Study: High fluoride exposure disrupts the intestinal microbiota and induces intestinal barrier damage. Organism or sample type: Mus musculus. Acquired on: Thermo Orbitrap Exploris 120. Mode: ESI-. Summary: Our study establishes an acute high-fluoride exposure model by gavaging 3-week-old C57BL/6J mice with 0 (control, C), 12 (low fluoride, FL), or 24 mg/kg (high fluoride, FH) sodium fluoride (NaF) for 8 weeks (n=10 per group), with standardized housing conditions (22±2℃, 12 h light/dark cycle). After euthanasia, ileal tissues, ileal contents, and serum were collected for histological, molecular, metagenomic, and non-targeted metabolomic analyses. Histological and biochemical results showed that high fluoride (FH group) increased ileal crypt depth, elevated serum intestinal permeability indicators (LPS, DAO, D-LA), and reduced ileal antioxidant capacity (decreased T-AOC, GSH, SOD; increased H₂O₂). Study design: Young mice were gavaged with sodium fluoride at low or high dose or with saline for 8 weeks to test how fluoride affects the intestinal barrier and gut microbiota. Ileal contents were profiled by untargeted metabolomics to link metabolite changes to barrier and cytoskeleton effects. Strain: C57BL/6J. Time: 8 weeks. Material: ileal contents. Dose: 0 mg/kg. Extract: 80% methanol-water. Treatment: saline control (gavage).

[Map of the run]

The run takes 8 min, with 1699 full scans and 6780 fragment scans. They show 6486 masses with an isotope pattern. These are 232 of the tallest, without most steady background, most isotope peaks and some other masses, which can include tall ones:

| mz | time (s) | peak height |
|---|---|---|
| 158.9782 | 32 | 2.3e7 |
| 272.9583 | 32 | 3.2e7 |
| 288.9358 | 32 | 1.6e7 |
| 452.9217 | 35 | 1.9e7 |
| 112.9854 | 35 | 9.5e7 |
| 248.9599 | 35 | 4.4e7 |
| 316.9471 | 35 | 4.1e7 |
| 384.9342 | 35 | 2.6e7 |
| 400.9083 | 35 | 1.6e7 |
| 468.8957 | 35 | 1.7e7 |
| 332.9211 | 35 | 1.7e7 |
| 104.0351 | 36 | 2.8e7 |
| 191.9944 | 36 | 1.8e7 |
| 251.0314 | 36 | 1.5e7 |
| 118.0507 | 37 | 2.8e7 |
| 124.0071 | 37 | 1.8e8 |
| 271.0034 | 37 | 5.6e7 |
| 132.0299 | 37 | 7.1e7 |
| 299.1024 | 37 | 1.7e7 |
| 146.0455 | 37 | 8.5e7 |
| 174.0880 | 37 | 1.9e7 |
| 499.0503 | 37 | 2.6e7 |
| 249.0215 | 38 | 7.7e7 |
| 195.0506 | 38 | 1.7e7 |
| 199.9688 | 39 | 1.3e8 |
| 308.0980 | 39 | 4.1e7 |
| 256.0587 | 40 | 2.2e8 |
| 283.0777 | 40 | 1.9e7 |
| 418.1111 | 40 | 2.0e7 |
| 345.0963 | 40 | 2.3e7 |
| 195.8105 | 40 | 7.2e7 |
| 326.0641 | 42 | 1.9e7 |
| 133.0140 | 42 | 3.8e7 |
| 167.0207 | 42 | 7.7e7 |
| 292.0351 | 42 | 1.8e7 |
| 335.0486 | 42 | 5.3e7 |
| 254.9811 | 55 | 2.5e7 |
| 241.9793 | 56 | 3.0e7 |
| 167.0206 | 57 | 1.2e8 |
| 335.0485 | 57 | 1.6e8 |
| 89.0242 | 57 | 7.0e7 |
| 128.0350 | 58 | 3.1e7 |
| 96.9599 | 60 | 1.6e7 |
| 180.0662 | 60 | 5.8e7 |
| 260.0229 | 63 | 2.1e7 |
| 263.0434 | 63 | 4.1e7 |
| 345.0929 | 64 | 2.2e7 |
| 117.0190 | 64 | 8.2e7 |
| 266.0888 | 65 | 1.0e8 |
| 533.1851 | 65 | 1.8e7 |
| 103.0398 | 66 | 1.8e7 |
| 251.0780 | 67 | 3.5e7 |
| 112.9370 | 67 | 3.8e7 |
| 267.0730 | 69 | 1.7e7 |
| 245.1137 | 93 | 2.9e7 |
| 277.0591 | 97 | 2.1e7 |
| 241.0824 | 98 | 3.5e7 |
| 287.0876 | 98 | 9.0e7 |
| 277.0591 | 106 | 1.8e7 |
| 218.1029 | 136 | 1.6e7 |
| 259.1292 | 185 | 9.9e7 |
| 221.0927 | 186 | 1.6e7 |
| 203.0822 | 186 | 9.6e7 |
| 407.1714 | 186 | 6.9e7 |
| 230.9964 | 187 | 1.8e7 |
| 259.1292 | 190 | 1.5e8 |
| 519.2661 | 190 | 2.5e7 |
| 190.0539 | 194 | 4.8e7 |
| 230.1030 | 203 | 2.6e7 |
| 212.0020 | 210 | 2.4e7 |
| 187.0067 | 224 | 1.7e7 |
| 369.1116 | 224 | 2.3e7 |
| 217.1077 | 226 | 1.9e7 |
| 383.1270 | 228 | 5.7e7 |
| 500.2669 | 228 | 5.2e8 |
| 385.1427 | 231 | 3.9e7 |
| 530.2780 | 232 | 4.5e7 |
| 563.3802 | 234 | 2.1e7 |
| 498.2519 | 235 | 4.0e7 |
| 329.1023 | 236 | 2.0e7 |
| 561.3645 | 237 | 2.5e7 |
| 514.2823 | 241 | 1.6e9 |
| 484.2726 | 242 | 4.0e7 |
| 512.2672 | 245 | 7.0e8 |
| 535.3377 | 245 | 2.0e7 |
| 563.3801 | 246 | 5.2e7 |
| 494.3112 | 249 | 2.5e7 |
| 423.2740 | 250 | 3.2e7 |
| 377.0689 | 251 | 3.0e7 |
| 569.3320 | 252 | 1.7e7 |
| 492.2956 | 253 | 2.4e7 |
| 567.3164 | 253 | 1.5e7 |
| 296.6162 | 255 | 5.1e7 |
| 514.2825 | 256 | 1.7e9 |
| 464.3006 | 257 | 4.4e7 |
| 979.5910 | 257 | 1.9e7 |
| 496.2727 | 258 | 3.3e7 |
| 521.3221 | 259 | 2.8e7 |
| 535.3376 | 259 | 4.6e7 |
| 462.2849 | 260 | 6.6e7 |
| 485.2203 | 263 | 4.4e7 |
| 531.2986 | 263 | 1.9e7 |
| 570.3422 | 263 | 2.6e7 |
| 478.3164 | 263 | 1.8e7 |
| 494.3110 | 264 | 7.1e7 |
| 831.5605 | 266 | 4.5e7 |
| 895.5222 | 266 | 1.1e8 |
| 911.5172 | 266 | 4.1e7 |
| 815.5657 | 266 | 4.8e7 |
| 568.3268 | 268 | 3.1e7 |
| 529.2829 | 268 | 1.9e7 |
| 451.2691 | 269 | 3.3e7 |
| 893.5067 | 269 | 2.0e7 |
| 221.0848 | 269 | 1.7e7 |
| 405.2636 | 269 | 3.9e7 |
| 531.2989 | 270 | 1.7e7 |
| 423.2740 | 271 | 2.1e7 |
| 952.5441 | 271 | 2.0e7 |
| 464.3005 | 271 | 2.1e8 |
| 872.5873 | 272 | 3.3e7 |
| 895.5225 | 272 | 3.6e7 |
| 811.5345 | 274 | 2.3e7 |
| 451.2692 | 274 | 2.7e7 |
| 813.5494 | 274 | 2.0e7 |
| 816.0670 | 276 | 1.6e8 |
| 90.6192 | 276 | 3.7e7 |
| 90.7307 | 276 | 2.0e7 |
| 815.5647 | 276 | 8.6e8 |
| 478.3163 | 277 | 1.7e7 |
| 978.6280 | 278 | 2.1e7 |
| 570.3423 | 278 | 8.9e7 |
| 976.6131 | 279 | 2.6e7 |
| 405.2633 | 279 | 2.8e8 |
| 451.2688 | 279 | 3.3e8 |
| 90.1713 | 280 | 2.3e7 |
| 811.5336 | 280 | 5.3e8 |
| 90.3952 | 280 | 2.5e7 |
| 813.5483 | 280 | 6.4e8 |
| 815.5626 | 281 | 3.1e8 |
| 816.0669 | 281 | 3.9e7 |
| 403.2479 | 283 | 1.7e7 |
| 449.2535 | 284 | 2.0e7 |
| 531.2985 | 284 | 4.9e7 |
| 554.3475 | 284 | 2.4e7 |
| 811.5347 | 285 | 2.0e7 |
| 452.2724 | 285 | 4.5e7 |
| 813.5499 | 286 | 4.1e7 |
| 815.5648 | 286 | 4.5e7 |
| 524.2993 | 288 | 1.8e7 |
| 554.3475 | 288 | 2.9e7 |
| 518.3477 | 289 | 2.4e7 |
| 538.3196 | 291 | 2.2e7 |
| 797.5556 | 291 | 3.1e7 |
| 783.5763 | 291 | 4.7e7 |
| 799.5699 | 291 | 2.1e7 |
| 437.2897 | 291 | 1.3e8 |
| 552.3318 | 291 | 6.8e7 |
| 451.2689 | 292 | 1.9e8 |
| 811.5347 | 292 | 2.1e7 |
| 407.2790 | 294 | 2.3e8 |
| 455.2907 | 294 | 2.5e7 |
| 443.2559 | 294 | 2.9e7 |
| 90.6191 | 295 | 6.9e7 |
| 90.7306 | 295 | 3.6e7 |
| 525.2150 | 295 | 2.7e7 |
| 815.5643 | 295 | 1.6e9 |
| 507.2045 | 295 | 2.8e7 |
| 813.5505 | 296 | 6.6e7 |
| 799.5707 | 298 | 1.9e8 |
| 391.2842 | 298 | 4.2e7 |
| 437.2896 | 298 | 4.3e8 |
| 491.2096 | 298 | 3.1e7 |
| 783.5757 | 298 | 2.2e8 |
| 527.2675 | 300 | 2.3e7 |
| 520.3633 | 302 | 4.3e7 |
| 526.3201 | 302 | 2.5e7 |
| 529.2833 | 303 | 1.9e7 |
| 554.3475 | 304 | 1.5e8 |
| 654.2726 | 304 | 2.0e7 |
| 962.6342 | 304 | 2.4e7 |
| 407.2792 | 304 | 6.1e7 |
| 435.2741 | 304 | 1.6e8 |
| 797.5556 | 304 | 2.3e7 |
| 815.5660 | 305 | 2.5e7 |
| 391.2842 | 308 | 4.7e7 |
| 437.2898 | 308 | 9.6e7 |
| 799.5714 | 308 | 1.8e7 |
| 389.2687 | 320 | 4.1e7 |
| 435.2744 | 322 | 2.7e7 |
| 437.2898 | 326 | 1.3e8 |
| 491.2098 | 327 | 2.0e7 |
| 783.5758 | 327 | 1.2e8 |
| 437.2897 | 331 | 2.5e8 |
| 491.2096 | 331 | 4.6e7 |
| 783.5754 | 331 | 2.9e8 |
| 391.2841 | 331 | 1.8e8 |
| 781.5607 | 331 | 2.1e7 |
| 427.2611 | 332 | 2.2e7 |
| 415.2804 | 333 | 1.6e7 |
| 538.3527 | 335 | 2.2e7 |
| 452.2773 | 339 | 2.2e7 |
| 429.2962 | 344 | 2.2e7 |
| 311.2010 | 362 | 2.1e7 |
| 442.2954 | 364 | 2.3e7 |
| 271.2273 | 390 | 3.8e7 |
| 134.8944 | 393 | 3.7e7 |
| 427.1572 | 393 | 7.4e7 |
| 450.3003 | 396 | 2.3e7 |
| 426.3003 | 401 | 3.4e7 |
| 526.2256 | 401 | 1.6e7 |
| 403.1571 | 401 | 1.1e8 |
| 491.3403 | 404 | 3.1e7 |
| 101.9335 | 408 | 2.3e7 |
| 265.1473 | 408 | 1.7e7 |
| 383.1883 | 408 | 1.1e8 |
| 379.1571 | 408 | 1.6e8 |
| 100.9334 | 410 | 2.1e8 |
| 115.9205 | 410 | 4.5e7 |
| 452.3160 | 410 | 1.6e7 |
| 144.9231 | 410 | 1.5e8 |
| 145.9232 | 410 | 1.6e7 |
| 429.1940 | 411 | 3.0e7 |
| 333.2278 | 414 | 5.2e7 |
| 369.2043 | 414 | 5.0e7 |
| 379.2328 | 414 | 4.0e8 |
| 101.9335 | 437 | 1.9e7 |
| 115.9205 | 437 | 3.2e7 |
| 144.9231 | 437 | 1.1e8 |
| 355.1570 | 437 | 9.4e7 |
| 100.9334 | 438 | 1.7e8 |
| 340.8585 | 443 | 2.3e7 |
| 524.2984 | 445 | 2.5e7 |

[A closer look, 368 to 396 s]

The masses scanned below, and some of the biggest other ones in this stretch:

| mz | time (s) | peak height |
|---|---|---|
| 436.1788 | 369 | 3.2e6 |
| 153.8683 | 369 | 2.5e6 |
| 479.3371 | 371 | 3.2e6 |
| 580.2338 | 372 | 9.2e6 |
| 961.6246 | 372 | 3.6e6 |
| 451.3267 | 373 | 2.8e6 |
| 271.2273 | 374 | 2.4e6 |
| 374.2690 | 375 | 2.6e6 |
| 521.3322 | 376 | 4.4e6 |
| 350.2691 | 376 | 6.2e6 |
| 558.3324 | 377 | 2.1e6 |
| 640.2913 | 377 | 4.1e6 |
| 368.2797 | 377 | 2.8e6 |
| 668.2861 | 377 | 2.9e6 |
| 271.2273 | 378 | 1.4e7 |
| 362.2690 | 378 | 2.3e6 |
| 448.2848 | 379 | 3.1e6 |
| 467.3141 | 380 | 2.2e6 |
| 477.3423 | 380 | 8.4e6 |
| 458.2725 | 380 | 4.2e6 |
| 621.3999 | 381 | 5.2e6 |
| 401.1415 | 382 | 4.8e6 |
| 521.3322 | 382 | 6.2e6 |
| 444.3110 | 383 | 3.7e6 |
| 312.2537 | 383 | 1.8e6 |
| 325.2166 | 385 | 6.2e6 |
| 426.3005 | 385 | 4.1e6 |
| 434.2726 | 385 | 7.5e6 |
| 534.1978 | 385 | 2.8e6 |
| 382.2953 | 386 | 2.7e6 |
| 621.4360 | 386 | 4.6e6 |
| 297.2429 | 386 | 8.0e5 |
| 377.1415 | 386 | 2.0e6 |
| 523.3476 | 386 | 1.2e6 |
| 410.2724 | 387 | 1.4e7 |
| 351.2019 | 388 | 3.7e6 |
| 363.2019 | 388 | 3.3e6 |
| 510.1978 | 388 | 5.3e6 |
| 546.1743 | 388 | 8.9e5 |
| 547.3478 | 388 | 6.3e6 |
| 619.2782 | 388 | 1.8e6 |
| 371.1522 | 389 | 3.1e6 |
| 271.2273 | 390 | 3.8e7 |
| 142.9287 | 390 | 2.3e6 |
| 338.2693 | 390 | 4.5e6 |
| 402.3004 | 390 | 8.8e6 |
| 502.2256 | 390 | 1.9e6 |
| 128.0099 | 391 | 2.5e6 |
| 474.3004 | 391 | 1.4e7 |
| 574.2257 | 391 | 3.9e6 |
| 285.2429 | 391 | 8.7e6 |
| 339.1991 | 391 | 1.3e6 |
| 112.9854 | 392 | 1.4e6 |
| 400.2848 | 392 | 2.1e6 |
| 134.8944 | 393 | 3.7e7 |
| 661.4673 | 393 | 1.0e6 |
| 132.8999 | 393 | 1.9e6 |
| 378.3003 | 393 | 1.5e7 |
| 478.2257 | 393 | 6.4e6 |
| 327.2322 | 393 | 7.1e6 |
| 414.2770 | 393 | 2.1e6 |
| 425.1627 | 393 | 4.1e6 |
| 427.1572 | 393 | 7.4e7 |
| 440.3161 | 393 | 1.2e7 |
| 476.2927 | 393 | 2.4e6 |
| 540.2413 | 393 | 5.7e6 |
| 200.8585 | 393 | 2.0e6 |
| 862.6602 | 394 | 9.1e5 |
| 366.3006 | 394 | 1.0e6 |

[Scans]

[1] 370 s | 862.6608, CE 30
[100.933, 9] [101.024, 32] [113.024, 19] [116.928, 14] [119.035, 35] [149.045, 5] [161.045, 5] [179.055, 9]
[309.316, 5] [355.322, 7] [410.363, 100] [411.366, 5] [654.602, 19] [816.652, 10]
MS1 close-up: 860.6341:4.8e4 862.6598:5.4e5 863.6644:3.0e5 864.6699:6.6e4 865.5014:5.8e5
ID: The ion is C47H92NO12-.
Peak assignments: 101.024 = C4H5O3-; 113.024 = C5H5O3-; 119.035 = C4H7O4-; 149.045 = C5H9O5-; 161.045 = C6H9O5-; 179.055 = C6H11O6-; 309.316 = C21H41O-; 355.322 = C22H43O3-; 410.363 = C25H48NO3-; 654.602 = C40H80NO5-

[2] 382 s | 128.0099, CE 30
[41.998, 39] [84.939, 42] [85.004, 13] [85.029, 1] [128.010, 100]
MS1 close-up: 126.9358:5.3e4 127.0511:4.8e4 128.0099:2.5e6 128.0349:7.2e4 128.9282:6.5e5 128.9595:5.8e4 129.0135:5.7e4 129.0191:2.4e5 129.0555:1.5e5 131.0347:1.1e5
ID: The ion is C3H2N3O3-.
Peak assignments: 41.998 = CNO- loss of C2H2N2O2; 85.004 = C2HN2O2- loss of HNCO; 128.010 = precursor

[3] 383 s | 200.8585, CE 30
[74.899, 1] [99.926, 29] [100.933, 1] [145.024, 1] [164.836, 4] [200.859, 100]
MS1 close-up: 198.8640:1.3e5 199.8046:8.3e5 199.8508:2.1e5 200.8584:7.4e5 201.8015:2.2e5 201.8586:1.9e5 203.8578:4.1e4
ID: Reads as inorganic or metal-containing ion.

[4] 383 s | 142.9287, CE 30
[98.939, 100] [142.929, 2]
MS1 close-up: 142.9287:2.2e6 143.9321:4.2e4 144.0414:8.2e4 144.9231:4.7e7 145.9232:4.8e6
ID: Reads as inorganic or metal-containing ion.

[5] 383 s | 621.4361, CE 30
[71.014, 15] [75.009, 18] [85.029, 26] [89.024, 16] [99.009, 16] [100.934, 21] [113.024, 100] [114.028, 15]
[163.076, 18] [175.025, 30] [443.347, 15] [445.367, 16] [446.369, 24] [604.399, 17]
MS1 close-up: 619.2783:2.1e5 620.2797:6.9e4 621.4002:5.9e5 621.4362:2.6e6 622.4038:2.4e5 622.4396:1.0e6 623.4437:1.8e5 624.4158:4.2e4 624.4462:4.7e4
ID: Ion C36H61O8-, likely [M-H]- of C36H62O8; structure open.
Peak assignments: 71.014 = C3H3O2-; 75.009 = C2H3O3-; 85.029 = C4H5O2-; 89.024 = C3H5O3-; 99.009 = C4H3O3-; 113.024 = C5H5O3-; 163.076 = C10H11O2-; 175.025 = C6H7O6-; 445.367 = C29H49O3-

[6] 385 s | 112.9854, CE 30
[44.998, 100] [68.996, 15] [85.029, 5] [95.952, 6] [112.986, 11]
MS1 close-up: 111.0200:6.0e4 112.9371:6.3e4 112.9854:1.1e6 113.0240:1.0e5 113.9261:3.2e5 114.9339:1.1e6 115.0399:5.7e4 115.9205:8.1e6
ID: The ion is C2F3O2-. Much of the strong signal is not assigned to this ion.

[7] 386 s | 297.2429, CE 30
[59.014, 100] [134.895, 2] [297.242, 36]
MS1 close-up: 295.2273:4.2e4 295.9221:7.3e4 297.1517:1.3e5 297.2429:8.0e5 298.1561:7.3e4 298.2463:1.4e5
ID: Ion C18H33O3-, likely [M-H]- of C18H34O3; structure open. This scan alone may not settle the call.
Peak assignments: 59.014 = C2H3O2-; 297.242 = precursor

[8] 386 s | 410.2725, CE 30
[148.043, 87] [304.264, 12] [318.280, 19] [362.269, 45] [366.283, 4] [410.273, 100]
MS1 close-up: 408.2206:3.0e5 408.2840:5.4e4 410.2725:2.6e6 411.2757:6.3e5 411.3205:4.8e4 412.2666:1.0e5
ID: The ion is C23H40NO3S-. Likely class: Carboxylic acids and derivatives.
Peak assignments: 148.043 = C5H10NO2S-; 304.264 = C20H34NO-; 318.280 = C21H36NO- loss of C2H4O2S; 362.269 = C22H36NO3- loss of CH4S; 366.283 = C22H40NOS- loss of CO2; 410.273 = precursor

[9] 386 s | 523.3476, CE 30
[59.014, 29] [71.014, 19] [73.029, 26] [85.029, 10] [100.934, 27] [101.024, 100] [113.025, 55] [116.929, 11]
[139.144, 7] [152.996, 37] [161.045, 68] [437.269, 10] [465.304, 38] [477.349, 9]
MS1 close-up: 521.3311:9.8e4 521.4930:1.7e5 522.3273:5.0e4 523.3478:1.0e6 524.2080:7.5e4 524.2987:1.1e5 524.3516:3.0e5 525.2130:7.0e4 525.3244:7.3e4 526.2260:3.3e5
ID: Ion C26H51O10-, likely [M-H]- of C26H52O10; structure open.
Chance of each structure for C26H52O10 [M-H]-: CCCCCCCCCCCCOCCOCCOCCOCCOC1OC(CO)C(O)C(O)C1O (in silico), p=13%; not listed, p=87%
Peak assignments: 59.014 = C2H3O2-; 71.014 = C3H3O2-; 73.029 = C3H5O2-; 85.029 = C4H5O2-; 101.024 = C4H5O3-; 113.025 = C5H5O3-; 161.045 = C6H9O5-

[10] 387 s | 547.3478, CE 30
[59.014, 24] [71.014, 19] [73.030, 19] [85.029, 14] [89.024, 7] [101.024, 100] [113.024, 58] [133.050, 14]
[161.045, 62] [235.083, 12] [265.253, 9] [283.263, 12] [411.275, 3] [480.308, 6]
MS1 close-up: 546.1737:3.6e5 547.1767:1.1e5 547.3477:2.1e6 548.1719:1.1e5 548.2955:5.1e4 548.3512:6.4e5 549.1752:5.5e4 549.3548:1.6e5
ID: The ion is C28H51O10-.
Peak assignments: 59.014 = C2H3O2-; 71.014 = C3H3O2-; 73.030 = C3H5O2-; 85.029 = C4H5O2-; 89.024 = C3H5O3-; 101.024 = C4H5O3-; 113.024 = C5H5O3-; 133.050 = C5H9O4-; 161.045 = C6H9O5-; 235.083 = C9H15O7-; 265.253 = C18H33O-; 283.263 = C18H35O2-

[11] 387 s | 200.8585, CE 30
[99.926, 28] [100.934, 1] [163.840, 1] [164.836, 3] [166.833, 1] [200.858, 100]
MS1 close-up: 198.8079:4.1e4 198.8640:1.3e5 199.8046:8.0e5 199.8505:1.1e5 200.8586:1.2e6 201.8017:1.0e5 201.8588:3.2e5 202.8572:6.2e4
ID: Reads as inorganic or metal-containing ion.

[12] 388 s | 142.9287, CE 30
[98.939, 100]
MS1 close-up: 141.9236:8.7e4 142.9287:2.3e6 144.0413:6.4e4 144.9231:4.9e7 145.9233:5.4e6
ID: Reads as inorganic or metal-containing ion. This scan alone may not settle the call.

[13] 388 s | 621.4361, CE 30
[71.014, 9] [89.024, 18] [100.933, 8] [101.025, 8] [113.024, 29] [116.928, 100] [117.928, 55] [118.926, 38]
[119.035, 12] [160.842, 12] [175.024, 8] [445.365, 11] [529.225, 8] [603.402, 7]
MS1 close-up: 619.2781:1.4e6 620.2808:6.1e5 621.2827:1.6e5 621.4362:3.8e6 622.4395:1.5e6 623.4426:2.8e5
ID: Best ion formula, uncertain: C36H61O8-. This scan alone may not settle the call. Much of the strong signal is not assigned to this ion.

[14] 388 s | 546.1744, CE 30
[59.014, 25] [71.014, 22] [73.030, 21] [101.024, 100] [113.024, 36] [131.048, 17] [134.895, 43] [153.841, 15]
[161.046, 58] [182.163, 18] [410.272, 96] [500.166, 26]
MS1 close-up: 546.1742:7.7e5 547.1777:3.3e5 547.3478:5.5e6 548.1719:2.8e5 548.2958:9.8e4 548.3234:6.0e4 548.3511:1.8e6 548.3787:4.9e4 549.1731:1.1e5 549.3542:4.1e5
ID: Unassigned.

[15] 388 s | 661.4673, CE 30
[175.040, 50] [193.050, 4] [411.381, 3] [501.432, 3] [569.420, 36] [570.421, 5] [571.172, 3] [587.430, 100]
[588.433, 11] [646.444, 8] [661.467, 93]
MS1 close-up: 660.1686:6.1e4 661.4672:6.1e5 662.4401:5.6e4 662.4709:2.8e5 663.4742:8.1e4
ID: The ion is C39H65O8-. Likely class: Cinnamic acids and derivatives.
Peak assignments: 175.040 = C10H7O3-; 193.050 = C10H9O4-; 569.420 = C36H57O5- loss of C3H8O3; 587.430 = C36H59O6- loss of C3H6O2; 661.467 = precursor

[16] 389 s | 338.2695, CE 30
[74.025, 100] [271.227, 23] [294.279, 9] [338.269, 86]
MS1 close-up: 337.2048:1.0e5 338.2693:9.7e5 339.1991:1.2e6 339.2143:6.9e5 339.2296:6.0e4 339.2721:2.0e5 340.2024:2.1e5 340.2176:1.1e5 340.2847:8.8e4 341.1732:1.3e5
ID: Ion C20H36NO3-, likely [M-H]- of C20H37NO3; structure open. Likely class: Carboxylic acids and derivatives.
Peak assignments: 74.025 = C2H4NO2-; 271.227 = C16H31O3- loss of C4H5N; 294.279 = C19H36NO- loss of CO2; 338.269 = precursor

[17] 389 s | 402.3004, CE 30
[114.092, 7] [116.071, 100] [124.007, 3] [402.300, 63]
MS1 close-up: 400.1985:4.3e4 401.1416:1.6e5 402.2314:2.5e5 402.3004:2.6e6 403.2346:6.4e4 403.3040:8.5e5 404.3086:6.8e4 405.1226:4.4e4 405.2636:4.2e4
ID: Ion C25H40NO3-, likely [M-H]- of C25H41NO3; structure open.
Peak assignments: 114.092 = C6H12NO-; 116.071 = C5H10NO2-; 402.300 = precursor

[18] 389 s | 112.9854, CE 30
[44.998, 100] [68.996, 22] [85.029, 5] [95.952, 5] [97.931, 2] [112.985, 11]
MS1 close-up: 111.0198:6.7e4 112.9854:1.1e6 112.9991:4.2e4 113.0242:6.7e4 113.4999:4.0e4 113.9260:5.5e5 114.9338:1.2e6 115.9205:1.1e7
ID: The ion is C2F3O2-. Much of the strong signal is not assigned to this ion.

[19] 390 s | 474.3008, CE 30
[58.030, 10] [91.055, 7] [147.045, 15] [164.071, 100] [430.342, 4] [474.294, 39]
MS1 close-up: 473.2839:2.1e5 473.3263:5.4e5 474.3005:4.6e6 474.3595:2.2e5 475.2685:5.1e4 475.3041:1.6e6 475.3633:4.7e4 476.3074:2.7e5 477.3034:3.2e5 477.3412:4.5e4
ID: The ion is C31H40NO3-. Likely class: Carboxylic acids and derivatives.
Peak assignments: 58.030 = C2H4NO-; 91.055 = C7H7-; 147.045 = C9H7O2-; 164.071 = C9H10NO2-

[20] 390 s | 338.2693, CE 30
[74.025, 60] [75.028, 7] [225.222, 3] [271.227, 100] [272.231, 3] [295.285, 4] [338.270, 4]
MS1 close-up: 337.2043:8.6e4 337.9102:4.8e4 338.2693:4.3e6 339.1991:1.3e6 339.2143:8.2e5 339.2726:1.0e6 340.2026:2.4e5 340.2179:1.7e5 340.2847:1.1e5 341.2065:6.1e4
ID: Ion C20H36NO3-, likely [M-H]- of C20H37NO3; structure open.
Peak assignments: 74.025 = C2H4NO2-; 271.227 = C16H31O3- loss of C4H5N; 338.270 = precursor

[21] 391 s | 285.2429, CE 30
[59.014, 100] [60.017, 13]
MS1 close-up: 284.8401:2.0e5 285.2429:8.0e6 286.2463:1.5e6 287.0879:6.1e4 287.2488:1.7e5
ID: Best ion formula, uncertain: C17H33O3-.
Peak assignments: 59.014 = C2H3O2-

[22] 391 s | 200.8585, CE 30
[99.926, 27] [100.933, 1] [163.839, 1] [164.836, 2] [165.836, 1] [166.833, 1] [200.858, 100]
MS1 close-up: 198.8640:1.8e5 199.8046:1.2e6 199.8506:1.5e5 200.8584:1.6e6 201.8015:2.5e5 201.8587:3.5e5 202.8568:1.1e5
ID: Reads as inorganic or metal-containing ion.

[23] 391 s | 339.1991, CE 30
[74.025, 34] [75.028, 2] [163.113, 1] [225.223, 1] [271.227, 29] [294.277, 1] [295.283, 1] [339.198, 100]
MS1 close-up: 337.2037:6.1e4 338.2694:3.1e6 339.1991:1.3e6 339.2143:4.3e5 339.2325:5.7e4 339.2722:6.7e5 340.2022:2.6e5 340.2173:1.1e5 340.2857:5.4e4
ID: Best ion formula, uncertain: C19H31O3S-. This scan alone may not settle the call.

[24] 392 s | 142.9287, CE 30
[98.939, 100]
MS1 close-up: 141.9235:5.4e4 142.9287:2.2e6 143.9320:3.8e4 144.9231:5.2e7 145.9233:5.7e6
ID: Reads as inorganic or metal-containing ion. This scan alone may not settle the call.

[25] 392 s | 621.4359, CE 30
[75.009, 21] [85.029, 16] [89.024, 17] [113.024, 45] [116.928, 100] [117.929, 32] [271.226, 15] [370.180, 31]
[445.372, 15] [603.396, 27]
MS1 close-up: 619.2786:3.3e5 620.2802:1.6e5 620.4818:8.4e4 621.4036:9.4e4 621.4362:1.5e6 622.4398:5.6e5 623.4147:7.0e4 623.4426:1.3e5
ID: Best ion formula, uncertain: C36H61O8-.

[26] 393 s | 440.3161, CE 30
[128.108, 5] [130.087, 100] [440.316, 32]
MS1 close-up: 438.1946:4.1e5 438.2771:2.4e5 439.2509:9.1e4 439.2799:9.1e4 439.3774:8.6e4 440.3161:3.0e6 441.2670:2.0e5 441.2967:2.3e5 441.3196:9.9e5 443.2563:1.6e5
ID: Ion C28H42NO3-, likely [M-H]- of C28H43NO3; structure open.
Peak assignments: 128.108 = C7H14NO-; 130.087 = C6H12NO2-; 440.316 = precursor

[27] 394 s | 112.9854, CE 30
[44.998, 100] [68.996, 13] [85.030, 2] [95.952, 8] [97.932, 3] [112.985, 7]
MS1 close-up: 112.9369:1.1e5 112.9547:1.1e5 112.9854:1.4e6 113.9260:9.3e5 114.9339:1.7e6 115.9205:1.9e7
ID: Best ion formula, uncertain: C2F3O2-. Much of the strong signal is not assigned to this ion.

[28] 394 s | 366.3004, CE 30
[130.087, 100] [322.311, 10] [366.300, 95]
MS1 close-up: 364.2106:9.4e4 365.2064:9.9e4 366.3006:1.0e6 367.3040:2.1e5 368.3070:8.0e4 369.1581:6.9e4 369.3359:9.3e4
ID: Ion C22H40NO3-, likely [M-H]- of C22H41NO3; structure open. Likely class: Carboxylic acids and derivatives.
Peak assignments: 130.087 = C6H12NO2-; 322.311 = C21H40NO- loss of CO2; 366.300 = precursor

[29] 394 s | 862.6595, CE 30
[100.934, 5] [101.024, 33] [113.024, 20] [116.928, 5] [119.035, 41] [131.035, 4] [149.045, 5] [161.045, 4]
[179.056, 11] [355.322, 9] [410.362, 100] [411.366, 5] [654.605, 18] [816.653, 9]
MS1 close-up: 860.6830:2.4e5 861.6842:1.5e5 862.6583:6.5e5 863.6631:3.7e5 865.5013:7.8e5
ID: The ion is C47H92NO12-.
Peak assignments: 101.024 = C4H5O3-; 113.024 = C5H5O3-; 119.035 = C4H7O4-; 131.035 = C5H7O4-; 149.045 = C5H9O5-; 179.056 = C6H11O6-; 410.362 = C25H48NO3-; 816.653 = C46H90NO10- loss of CH2O2

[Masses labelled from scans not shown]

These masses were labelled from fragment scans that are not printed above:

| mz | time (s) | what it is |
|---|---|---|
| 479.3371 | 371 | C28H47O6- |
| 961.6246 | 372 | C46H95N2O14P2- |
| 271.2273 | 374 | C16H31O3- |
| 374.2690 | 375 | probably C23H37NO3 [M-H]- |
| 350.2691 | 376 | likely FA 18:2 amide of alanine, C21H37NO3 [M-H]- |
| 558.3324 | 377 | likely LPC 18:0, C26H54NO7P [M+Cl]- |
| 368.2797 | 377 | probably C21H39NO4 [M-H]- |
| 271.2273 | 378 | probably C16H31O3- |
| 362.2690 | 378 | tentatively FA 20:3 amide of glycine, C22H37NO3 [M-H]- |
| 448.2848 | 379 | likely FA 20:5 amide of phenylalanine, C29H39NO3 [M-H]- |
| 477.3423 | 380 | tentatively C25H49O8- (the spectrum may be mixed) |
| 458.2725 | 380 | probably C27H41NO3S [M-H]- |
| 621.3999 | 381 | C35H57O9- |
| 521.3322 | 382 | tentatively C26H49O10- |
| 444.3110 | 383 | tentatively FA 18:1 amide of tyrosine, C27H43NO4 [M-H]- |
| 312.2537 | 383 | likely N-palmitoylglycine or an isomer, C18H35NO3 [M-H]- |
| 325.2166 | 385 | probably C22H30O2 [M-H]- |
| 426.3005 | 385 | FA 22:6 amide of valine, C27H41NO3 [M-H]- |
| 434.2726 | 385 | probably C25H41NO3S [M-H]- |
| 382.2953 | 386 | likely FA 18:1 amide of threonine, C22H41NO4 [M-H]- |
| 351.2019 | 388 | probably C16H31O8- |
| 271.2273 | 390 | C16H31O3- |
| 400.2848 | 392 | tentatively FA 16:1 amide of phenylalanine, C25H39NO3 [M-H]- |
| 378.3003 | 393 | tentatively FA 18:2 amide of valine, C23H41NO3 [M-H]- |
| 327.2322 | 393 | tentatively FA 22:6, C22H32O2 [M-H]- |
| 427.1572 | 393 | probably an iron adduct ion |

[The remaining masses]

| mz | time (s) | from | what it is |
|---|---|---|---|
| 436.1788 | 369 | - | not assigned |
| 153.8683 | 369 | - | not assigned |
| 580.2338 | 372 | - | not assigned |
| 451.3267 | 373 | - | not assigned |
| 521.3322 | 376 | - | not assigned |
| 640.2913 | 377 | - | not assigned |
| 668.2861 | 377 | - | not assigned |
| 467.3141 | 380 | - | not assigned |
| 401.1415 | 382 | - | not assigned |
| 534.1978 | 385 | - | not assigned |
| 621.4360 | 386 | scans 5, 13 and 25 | probably C36H62O8 [M-H]- |
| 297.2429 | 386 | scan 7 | probably C18H34O3 [M-H]- |
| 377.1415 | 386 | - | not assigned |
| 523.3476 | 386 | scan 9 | probably C26H52O10 [M-H]- |
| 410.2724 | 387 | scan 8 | C23H40NO3S- |
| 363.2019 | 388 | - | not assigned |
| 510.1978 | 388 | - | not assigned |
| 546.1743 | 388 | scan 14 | not assigned |
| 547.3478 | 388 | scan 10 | C28H51O10- |
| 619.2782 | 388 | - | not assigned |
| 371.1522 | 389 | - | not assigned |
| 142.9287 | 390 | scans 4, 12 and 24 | probably an inorganic or metal-containing ion |
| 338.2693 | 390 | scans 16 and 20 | probably C20H37NO3 [M-H]- |
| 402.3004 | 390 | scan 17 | probably C25H41NO3 [M-H]- |
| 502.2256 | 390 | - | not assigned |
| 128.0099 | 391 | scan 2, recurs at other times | C3H2N3O3- (perhaps background, or a peak's tail) |
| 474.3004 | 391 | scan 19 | C31H40NO3- |
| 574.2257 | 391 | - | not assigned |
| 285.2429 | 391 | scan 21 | tentatively C17H33O3- |
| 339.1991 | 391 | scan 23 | tentatively C19H31O3S- |
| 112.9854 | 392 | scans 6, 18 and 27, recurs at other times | probably C2F3O2- (the spectrum may be mixed) (perhaps background, or a peak's tail) |
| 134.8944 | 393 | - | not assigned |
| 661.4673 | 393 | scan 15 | C39H65O8- |
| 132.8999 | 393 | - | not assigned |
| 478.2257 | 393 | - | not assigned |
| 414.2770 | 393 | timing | probably [M+Cl]- of the molecule that gives 378.3003 (tentatively FA 18:2 amide of valine) |
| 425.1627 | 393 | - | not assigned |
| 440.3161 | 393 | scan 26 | probably C28H43NO3 [M-H]- |
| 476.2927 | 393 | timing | probably [M+Cl]- of the molecule that gives 440.3161 (C28H43NO3) |
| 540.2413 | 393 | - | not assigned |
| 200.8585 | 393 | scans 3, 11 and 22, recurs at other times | probably an inorganic or metal-containing ion (perhaps background, or a peak's tail) |
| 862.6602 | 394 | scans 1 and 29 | C47H92NO12- |
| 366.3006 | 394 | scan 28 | probably C22H41NO3 [M-H]- |

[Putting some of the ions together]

- At 393 s, 2 masses probably come from one molecule, tentatively FA 18:2 amide of valine (C23H41NO3): 378.3003 [M-H]- and 414.2770 [M+Cl]-.
- At 393 s, 2 masses probably come from one molecule, C28H43NO3: 440.3161 [M-H]- and 476.2927 [M+Cl]-.